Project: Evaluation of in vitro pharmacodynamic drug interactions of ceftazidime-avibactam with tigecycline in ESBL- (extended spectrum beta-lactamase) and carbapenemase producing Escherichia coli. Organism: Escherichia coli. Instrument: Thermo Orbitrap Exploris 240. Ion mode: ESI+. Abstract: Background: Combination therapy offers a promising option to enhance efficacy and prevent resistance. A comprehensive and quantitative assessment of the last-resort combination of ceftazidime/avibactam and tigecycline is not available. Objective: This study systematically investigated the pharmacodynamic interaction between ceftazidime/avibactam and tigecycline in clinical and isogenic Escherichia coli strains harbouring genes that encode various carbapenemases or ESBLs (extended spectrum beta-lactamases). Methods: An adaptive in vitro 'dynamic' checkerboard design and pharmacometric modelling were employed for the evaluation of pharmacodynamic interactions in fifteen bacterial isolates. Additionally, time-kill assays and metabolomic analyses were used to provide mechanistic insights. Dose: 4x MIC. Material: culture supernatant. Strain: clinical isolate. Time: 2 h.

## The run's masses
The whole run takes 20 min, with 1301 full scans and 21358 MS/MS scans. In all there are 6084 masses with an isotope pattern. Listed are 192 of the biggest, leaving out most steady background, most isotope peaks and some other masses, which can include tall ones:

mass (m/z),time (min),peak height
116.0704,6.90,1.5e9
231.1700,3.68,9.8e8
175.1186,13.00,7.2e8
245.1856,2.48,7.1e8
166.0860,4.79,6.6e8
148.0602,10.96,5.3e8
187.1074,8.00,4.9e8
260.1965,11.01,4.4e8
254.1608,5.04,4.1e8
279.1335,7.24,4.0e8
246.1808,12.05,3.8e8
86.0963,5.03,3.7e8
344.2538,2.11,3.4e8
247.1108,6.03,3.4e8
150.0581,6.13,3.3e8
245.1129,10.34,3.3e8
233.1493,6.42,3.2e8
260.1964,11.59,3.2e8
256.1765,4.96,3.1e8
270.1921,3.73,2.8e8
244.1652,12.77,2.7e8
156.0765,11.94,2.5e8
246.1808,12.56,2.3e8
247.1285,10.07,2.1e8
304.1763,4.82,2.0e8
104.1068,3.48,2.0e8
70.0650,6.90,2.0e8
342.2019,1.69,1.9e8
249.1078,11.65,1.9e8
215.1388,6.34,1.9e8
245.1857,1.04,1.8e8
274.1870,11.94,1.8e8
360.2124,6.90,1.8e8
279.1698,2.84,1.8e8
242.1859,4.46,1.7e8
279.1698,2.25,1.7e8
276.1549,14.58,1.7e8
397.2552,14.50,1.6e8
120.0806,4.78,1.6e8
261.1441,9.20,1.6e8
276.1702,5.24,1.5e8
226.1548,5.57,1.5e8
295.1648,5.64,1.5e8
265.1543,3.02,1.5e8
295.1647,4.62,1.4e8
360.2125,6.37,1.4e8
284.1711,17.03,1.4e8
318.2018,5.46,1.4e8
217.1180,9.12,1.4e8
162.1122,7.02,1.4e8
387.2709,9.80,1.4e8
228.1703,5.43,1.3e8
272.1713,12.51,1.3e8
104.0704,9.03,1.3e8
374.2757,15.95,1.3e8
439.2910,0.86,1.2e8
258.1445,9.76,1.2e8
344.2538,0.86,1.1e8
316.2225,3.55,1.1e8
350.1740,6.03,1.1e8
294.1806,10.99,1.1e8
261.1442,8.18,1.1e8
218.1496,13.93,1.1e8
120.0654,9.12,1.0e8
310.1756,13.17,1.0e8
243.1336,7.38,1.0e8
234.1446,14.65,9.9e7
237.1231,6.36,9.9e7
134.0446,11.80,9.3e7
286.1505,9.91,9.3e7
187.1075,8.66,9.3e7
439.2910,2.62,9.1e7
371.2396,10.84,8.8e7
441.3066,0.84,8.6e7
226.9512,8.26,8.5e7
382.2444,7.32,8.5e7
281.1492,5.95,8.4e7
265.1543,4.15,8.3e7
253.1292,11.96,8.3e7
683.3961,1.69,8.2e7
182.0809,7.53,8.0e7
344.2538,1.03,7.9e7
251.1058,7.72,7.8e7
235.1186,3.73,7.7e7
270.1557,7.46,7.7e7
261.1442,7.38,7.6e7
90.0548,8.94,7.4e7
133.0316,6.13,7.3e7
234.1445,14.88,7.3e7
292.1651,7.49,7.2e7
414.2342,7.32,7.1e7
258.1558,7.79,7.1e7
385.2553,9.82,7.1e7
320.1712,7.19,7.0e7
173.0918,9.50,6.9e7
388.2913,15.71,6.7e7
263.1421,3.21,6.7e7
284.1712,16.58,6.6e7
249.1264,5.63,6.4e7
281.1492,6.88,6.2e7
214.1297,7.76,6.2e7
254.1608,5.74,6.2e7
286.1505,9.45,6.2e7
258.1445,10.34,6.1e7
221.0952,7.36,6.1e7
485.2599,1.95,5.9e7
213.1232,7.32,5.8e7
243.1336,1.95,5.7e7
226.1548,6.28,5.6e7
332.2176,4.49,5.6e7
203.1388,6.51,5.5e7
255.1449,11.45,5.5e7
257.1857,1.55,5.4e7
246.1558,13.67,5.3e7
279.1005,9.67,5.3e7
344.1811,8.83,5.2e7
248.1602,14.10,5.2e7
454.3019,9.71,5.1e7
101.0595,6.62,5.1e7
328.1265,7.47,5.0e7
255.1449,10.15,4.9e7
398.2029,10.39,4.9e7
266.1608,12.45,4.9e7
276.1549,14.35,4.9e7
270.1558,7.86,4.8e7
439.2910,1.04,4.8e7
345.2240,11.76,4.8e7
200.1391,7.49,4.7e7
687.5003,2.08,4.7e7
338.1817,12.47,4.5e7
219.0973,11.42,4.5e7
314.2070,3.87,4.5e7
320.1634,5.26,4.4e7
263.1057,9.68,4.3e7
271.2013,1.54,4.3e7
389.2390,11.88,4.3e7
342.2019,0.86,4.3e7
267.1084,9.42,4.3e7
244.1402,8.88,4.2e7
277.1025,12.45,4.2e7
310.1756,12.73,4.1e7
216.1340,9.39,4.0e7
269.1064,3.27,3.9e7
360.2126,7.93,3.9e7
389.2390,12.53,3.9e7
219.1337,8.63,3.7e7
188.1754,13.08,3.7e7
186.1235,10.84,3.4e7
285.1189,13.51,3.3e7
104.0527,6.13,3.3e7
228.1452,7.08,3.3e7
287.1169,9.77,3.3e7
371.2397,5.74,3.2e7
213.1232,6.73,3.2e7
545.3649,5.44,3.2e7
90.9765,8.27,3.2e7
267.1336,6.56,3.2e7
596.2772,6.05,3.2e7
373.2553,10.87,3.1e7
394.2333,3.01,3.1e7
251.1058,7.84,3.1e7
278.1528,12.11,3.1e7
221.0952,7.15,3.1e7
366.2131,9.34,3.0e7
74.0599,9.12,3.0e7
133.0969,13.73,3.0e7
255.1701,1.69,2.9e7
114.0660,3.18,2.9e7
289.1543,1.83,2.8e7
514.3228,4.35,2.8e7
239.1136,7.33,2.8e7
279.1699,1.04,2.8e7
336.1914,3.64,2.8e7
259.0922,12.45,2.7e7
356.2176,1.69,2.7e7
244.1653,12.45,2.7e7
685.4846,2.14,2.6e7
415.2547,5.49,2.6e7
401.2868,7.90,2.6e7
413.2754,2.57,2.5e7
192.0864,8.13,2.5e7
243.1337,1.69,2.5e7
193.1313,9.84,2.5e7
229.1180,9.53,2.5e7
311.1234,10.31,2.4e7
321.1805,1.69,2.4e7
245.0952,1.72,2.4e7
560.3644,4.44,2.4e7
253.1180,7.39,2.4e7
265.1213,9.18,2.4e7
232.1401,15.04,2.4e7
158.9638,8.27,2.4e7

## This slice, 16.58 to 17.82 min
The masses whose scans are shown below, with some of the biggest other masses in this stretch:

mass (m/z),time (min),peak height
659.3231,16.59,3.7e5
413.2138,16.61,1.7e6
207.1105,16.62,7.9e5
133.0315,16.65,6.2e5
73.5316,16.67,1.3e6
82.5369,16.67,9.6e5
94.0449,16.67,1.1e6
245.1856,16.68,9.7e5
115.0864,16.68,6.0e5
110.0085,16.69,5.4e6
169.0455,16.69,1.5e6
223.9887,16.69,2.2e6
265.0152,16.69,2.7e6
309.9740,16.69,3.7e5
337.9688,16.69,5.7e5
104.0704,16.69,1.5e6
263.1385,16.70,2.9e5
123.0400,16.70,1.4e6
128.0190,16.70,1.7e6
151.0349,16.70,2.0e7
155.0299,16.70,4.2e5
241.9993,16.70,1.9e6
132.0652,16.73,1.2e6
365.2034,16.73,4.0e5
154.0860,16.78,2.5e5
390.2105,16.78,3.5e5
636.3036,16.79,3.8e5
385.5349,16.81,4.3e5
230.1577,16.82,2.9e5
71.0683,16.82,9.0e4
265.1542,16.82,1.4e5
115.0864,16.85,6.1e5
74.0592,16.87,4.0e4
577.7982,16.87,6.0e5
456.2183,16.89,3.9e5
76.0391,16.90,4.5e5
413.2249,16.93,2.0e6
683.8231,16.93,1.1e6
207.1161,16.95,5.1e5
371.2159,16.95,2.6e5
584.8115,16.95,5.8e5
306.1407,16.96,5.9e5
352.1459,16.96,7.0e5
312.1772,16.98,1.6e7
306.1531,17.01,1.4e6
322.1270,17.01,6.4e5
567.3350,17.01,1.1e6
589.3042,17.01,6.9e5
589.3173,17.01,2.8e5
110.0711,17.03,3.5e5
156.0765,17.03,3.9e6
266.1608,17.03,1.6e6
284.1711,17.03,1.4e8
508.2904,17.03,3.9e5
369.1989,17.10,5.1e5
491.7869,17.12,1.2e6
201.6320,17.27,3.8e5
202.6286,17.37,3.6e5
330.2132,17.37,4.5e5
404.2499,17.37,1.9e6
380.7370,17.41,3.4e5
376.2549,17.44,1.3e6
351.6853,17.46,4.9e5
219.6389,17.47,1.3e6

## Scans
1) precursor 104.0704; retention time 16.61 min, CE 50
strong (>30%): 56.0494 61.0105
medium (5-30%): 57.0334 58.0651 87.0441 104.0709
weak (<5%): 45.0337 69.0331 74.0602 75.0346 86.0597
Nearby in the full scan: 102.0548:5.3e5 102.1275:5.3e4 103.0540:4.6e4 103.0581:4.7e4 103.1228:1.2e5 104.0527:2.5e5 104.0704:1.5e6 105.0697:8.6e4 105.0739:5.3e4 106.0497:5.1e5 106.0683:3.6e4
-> C4H10NO2+; most likely C4H9NO2 as [M+H]+. No structure assigned.
Ranked candidates for C4H9NO2 [M+H]+:
(3-aminooxetan-3-yl)methanol, NC1(CO)COC1: 0.11
something else: 0.89
Annotated peaks:
104.0709 = C4H10NO2+ (precursor)
87.0441 = C4H7O2+ (NH3 lost)
74.0602 = C3H8NO+ (CH2O lost)
69.0331 = C4H5O+ (H2O + NH3 lost)
58.0651 = C3H8N+ (CH2O2 lost)
57.0334 = C3H5O+ (CH5NO lost)
56.0494 = C3H6N+ (CH4O2 lost)

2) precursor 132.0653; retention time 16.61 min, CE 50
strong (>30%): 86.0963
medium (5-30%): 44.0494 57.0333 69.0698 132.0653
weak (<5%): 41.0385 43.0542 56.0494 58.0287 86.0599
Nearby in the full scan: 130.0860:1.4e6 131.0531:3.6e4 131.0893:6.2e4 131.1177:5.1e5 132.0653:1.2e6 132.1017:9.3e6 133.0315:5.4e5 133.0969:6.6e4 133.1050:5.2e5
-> Composition C5H10NO3+; not identified further. Much of the strong signal is not assigned to this ion. The spectrum may be mixed.

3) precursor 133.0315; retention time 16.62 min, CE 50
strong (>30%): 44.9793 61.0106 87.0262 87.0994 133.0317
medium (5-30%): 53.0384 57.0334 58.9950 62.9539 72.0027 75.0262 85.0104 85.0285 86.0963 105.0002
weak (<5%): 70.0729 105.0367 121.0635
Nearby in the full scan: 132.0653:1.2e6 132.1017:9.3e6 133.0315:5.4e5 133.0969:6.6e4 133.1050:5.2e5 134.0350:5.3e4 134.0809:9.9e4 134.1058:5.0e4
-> Mass differences fit CH2O2 to 87.0262. Fragments with one fitting formula: 85.0285 C4H5O2+, 57.0334 C3H5O+, 53.0384 C4H5+. The spectrum may be mixed.

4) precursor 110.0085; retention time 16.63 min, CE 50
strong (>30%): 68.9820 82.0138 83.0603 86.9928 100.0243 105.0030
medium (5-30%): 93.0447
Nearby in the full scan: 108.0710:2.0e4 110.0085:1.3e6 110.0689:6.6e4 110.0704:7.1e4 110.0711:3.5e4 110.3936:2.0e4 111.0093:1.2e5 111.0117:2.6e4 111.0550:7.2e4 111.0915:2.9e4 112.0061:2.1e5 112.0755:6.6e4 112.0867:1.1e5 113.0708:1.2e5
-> Likely magnesium adduct ion: MgC3H4NO2+.

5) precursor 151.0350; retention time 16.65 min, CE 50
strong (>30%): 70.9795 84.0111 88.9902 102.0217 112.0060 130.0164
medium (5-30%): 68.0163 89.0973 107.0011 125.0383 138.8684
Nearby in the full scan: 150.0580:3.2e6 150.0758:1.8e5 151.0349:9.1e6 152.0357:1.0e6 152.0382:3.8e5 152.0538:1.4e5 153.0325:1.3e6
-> Likely magnesium adduct ion: MgC5H7N2O2+. This scan alone may not settle the call.

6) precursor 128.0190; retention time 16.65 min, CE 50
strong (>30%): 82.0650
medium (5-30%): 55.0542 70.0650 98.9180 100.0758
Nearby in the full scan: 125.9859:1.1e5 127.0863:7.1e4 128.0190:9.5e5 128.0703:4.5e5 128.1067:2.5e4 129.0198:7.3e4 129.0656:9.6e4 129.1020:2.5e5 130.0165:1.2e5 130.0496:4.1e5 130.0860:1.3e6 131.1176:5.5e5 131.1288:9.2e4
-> No annotation.

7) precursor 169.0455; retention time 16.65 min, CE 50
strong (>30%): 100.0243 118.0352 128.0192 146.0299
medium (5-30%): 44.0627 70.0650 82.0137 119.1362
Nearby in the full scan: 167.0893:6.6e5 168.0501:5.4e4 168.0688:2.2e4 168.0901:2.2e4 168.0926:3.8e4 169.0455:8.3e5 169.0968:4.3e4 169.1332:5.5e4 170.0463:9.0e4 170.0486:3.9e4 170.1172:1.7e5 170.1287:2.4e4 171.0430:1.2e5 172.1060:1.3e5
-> Likely magnesium adduct ion: MgC5H9N2O3+.

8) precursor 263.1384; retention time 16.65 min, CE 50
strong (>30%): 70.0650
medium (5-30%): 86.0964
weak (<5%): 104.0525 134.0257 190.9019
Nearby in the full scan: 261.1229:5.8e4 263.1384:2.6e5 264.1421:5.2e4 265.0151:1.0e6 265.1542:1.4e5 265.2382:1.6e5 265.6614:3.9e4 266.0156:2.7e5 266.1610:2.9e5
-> C14H19N2O3+; most likely C14H18N2O3 as [M+H]+. No structure assigned. This scan alone may not settle the call.
Annotated peaks:
86.0964 = C5H12N+
70.0650 = C4H8N+

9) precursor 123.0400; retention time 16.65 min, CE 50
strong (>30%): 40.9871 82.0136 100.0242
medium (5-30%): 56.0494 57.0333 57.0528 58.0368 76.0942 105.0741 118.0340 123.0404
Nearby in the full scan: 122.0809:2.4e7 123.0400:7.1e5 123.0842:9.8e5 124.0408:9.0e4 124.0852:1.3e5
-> Likely magnesium adduct ion: MgC4H7N2O+. The spectrum may be mixed.

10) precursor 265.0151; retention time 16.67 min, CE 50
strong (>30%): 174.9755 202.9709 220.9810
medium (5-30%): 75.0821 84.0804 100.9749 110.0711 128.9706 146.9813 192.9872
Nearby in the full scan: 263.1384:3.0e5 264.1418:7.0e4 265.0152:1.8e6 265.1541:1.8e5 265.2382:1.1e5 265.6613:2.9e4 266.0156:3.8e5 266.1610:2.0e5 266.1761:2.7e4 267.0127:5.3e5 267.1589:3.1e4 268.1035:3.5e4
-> Likely inorganic or metal-containing ion.

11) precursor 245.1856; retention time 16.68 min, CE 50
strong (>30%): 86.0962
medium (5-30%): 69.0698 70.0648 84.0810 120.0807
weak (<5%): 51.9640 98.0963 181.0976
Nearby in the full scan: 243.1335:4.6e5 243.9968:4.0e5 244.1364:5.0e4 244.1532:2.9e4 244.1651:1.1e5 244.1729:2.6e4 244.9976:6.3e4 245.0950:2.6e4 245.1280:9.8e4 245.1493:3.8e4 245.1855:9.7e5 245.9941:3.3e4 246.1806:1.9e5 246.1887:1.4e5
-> [M+H]+ of C12H24N2O3; a weak lead is H-Leu-Ile-OH, CCC(C)C(NC(=O)C(N)CC(C)C)C(=O)O or something close to it.
Annotated peaks:
120.0807 = C8H10N+
86.0962 = C5H12N+
84.0810 = C5H10N+
70.0648 = C4H8N+
69.0698 = C5H9+

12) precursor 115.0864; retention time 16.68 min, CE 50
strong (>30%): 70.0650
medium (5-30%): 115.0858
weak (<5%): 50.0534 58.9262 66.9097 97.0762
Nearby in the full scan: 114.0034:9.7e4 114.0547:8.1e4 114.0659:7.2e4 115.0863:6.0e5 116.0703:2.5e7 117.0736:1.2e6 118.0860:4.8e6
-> Composition C5H11N2O+; not identified further.
Annotated peaks:
115.0858 = C5H11N2O+ (precursor)
70.0650 = C4H8N+ (CH3NO lost)

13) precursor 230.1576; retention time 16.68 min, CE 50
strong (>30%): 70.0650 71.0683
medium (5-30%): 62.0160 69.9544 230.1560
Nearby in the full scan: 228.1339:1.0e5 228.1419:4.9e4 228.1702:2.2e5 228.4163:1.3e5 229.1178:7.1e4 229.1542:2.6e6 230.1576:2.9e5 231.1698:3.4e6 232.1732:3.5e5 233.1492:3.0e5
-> Composition C11H21N2O3+; not identified further. The selected precursor is its M+1 isotope peak.

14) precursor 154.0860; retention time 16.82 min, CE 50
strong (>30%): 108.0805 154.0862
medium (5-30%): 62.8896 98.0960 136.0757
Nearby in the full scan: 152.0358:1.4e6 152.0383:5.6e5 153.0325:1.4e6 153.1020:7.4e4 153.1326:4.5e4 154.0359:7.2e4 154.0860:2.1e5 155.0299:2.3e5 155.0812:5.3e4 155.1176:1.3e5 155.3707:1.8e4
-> C8H12NO2+; most likely C8H11NO2 as [M+H]+. No structure assigned.
Annotated peaks:
154.0862 = C8H12NO2+ (precursor)
136.0757 = C8H10NO+ (H2O lost)
108.0805 = C7H10N+ (CH2O2 lost)
98.0960 = C6H12N+ (C2O2 lost)

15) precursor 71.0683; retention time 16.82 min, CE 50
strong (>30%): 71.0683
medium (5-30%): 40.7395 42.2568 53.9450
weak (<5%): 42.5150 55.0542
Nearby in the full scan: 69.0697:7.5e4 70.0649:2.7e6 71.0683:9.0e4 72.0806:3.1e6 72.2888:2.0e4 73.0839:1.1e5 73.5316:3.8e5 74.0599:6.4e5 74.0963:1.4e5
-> Composition C4H8N+; not identified further. The selected precursor is its M+1 isotope peak.

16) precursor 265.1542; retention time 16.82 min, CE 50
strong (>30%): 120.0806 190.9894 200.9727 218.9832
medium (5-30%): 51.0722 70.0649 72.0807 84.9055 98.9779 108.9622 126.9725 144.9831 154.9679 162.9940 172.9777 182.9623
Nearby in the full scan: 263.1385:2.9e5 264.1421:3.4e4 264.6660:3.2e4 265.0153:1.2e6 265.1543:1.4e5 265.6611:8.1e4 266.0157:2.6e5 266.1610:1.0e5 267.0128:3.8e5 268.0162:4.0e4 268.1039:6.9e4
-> C14H21N2O3+; most likely C14H20N2O3 as [M+H]+. No structure assigned. Much of the strong signal is not assigned to this ion. The spectrum may be mixed.

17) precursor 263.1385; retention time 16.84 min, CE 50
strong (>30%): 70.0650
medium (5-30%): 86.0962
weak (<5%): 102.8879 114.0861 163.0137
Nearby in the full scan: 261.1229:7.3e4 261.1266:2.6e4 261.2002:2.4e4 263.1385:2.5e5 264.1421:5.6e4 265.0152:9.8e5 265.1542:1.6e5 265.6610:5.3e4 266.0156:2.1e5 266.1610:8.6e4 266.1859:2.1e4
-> Tentative composition C14H19N2O3+.
Annotated peaks:
86.0962 = C5H12N+
70.0650 = C4H8N+

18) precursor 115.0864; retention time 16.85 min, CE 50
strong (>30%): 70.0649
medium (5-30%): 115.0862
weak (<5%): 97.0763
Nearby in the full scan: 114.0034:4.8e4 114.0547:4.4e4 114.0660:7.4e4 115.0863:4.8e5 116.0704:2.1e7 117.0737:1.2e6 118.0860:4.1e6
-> Composition C5H11N2O+; not identified further. Likely class: Carboxylic acids and derivatives.
Ranked candidates:
3-aminopiperidin-2-one, NC1CCCNC1=O as [M+H]+: 0.27
Ornithine, NCCCC(N)C(=O)O as [M+H-H2O]+: 0.27
prolinamide, NC(=O)C1CCCN1 as [M+H]+: 0.07
something else: 0.39
Annotated peaks:
115.0862 = C5H11N2O+ (precursor)
70.0649 = C4H8N+ (CH3NO lost)

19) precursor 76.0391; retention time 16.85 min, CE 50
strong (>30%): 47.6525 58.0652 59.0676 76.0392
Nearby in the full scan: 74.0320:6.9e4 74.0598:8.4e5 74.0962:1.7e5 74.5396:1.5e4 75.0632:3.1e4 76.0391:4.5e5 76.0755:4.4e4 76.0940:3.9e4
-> Tentative composition C2H6NO2+. Much of the strong signal is not assigned to this ion.

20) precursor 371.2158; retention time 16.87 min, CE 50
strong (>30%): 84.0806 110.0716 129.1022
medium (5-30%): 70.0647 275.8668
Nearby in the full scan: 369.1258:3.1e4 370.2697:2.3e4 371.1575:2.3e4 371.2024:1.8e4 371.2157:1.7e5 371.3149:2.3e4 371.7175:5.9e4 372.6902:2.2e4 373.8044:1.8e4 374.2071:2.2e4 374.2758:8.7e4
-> Fragments with one fitting formula: 129.1022 C6H13N2O+, 110.0716 C5H8N3+, 84.0806 C5H10N+, 70.0647 C4H8N+. Often a marker: 110.0716 (histidine immonium), 84.0806 (lysine or pipecolate immonium), 70.0647 (proline immonium); isomers are possible.

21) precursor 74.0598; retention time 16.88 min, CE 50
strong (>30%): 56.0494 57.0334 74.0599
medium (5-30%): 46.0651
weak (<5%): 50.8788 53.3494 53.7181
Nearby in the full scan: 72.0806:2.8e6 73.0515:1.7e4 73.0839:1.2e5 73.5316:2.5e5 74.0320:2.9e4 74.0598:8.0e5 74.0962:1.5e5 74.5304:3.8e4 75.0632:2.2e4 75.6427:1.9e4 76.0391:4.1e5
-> C3H8NO+; most likely C3H7NO as [M+H]+. No structure assigned.
Ranked candidates for C3H7NO [M+H]+:
Aminoacetone, CC(=O)CN: 0.39
Propanamide, CCC(N)=O: 0.09
2-aminoprop-2-en-1-ol, C=C(N)CO: 0.03
something else: 0.49
Annotated peaks:
74.0599 = C3H8NO+ (precursor)
57.0334 = C3H5O+ (NH3 lost)
56.0494 = C3H6N+ (H2O lost)
46.0651 = C2H8N+ (CO lost)

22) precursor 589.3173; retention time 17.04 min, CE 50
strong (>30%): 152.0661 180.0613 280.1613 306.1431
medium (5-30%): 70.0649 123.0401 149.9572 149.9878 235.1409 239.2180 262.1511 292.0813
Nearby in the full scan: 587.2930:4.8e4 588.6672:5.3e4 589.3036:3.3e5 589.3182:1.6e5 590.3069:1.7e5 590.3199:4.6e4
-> C24H42N10NaO6+; most likely C12H21N5O3 as [2M+Na]+. No structure assigned. This ion alone may not settle the call.
Annotated peaks:
306.1431 = C14H17N7Na+
292.0813 = C14H14NO6+
280.1613 = C9H22N5O5+
180.0613 = C4H10N3O5+
123.0401 = C2H7N2O4+
70.0649 = C4H8N+

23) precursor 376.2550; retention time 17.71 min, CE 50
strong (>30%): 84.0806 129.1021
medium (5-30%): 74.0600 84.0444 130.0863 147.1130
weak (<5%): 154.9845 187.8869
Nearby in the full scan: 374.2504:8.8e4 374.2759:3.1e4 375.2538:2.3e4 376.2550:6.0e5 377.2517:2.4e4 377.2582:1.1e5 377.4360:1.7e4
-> C16H34N5O5+; most likely C16H33N5O5 as [M+H]+. No structure assigned.
Ranked candidates for C16H33N5O5 [M+H]+:
lysylthreonyllysine, CC(O)C(NC(=O)C(N)CCCCN)C(=O)NC(CCCCN)C(=O)O: 0.21
threonyllysyllysine, CC(O)C(N)C(=O)NC(CCCCN)C(=O)NC(CCCCN)C(=O)O: 0.06
something else: 0.73
Annotated peaks:
147.1130 = C6H15N2O2+
130.0863 = C6H12NO2+
129.1021 = C6H13N2O+
84.0806 = C5H10N+
84.0444 = C4H6NO+
74.0600 = C3H8NO+

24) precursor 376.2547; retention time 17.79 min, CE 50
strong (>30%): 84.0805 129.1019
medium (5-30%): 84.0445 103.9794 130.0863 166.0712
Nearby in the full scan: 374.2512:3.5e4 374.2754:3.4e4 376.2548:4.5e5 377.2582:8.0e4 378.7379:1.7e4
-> C16H34N5O5+; most likely C16H33N5O5 as [M+H]+. No structure assigned.
Ranked candidates for C16H33N5O5 [M+H]+:
lysylthreonyllysine, CC(O)C(NC(=O)C(N)CCCCN)C(=O)NC(CCCCN)C(=O)O: 0.21
threonyllysyllysine, CC(O)C(N)C(=O)NC(CCCCN)C(=O)NC(CCCCN)C(=O)O: 0.06
something else: 0.73
Annotated peaks:
130.0863 = C6H12NO2+
129.1019 = C6H13N2O+
84.0805 = C5H10N+
84.0445 = C4H6NO+

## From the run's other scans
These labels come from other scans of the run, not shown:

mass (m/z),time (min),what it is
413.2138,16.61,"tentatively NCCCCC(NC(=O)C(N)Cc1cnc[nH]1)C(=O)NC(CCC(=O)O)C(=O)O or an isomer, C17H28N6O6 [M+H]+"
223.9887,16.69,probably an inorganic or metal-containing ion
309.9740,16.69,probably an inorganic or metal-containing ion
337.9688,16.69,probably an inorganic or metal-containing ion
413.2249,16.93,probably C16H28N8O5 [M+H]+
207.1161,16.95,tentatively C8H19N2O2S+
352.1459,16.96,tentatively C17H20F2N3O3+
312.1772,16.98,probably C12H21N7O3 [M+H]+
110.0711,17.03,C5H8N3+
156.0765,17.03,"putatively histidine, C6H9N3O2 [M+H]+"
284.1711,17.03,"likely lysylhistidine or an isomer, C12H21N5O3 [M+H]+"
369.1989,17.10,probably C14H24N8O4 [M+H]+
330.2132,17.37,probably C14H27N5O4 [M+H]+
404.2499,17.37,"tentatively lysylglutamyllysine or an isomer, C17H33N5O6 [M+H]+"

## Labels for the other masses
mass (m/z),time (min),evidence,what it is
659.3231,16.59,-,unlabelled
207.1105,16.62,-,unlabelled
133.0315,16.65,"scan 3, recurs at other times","unlabelled (perhaps background, or a peak's tail)"
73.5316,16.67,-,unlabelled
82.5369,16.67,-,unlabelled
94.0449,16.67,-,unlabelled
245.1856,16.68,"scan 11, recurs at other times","tentatively H-Leu-Ile-OH or an isomer, C12H24N2O3 [M+H]+ (perhaps background, or a peak's tail)"
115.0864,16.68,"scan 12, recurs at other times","C5H11N2O+ (perhaps background, or a peak's tail)"
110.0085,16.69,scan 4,probably a magnesium adduct ion
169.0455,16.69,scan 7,probably a magnesium adduct ion
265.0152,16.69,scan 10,probably an inorganic or metal-containing ion
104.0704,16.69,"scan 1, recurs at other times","probably C4H9NO2 [M+H]+ (perhaps background, or a peak's tail)"
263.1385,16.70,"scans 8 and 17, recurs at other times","probably C14H18N2O3 [M+H]+ (perhaps background, or a peak's tail)"
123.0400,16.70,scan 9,probably a magnesium adduct ion
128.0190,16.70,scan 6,unlabelled
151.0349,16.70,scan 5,probably a magnesium adduct ion
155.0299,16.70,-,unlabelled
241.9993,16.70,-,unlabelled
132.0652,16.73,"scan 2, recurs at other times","probably C5H10NO3+ (the spectrum may be mixed) (perhaps background, or a peak's tail)"
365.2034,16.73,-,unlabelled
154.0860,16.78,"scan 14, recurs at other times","probably C8H11NO2 [M+H]+ (perhaps background, or a peak's tail)"
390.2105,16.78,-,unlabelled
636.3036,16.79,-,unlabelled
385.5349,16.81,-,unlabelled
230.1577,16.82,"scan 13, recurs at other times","perhaps an isotope peak of C11H21N2O3+ (perhaps background, or a peak's tail)"
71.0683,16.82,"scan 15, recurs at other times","perhaps an isotope peak of C4H8N+ (perhaps background, or a peak's tail)"
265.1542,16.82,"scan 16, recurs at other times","probably C14H20N2O3 [M+H]+ (the spectrum may be mixed) (perhaps background, or a peak's tail)"
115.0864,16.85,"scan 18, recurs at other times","C5H11N2O+ (perhaps background, or a peak's tail)"
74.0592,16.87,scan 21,probably C3H7NO [M+H]+
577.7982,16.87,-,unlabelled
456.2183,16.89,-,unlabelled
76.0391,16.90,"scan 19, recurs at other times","tentatively C2H6NO2+ (the spectrum may be mixed) (perhaps background, or a peak's tail)"
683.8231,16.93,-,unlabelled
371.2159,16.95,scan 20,unlabelled
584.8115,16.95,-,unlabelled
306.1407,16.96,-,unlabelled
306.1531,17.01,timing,probably [M+Na]+ of the molecule that gives 284.1711 (likely lysylhistidine or an isomer)
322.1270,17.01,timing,probably [M+K]+ of the molecule that gives 284.1711 (likely lysylhistidine or an isomer)
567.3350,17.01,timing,probably [2M+H]+ of the molecule that gives 589.3173 (C12H21N5O3)
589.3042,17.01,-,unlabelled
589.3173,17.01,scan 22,probably C12H21N5O3 [2M+Na]+
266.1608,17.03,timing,probably [M+H-H2O]+ of the molecule that gives 284.1711 (likely lysylhistidine or an isomer)
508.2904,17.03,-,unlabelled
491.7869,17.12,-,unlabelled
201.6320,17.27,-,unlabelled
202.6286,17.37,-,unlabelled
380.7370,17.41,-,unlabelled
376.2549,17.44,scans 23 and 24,probably C16H33N5O5 [M+H]+
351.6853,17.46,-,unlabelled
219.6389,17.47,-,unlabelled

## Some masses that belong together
- At 17.01 min, 2 masses probably come from one molecule, C12H21N5O3: 589.3173 [2M+Na]+ and 567.3350 [2M+H]+.
- At 17.03 min, 4 masses probably come from one molecule, likely lysylhistidine or an isomer (C12H21N5O3): 284.1711 [M+H]+, 306.1531 [M+Na]+, 322.1270 [M+K]+ and 266.1608 [M+H-H2O]+.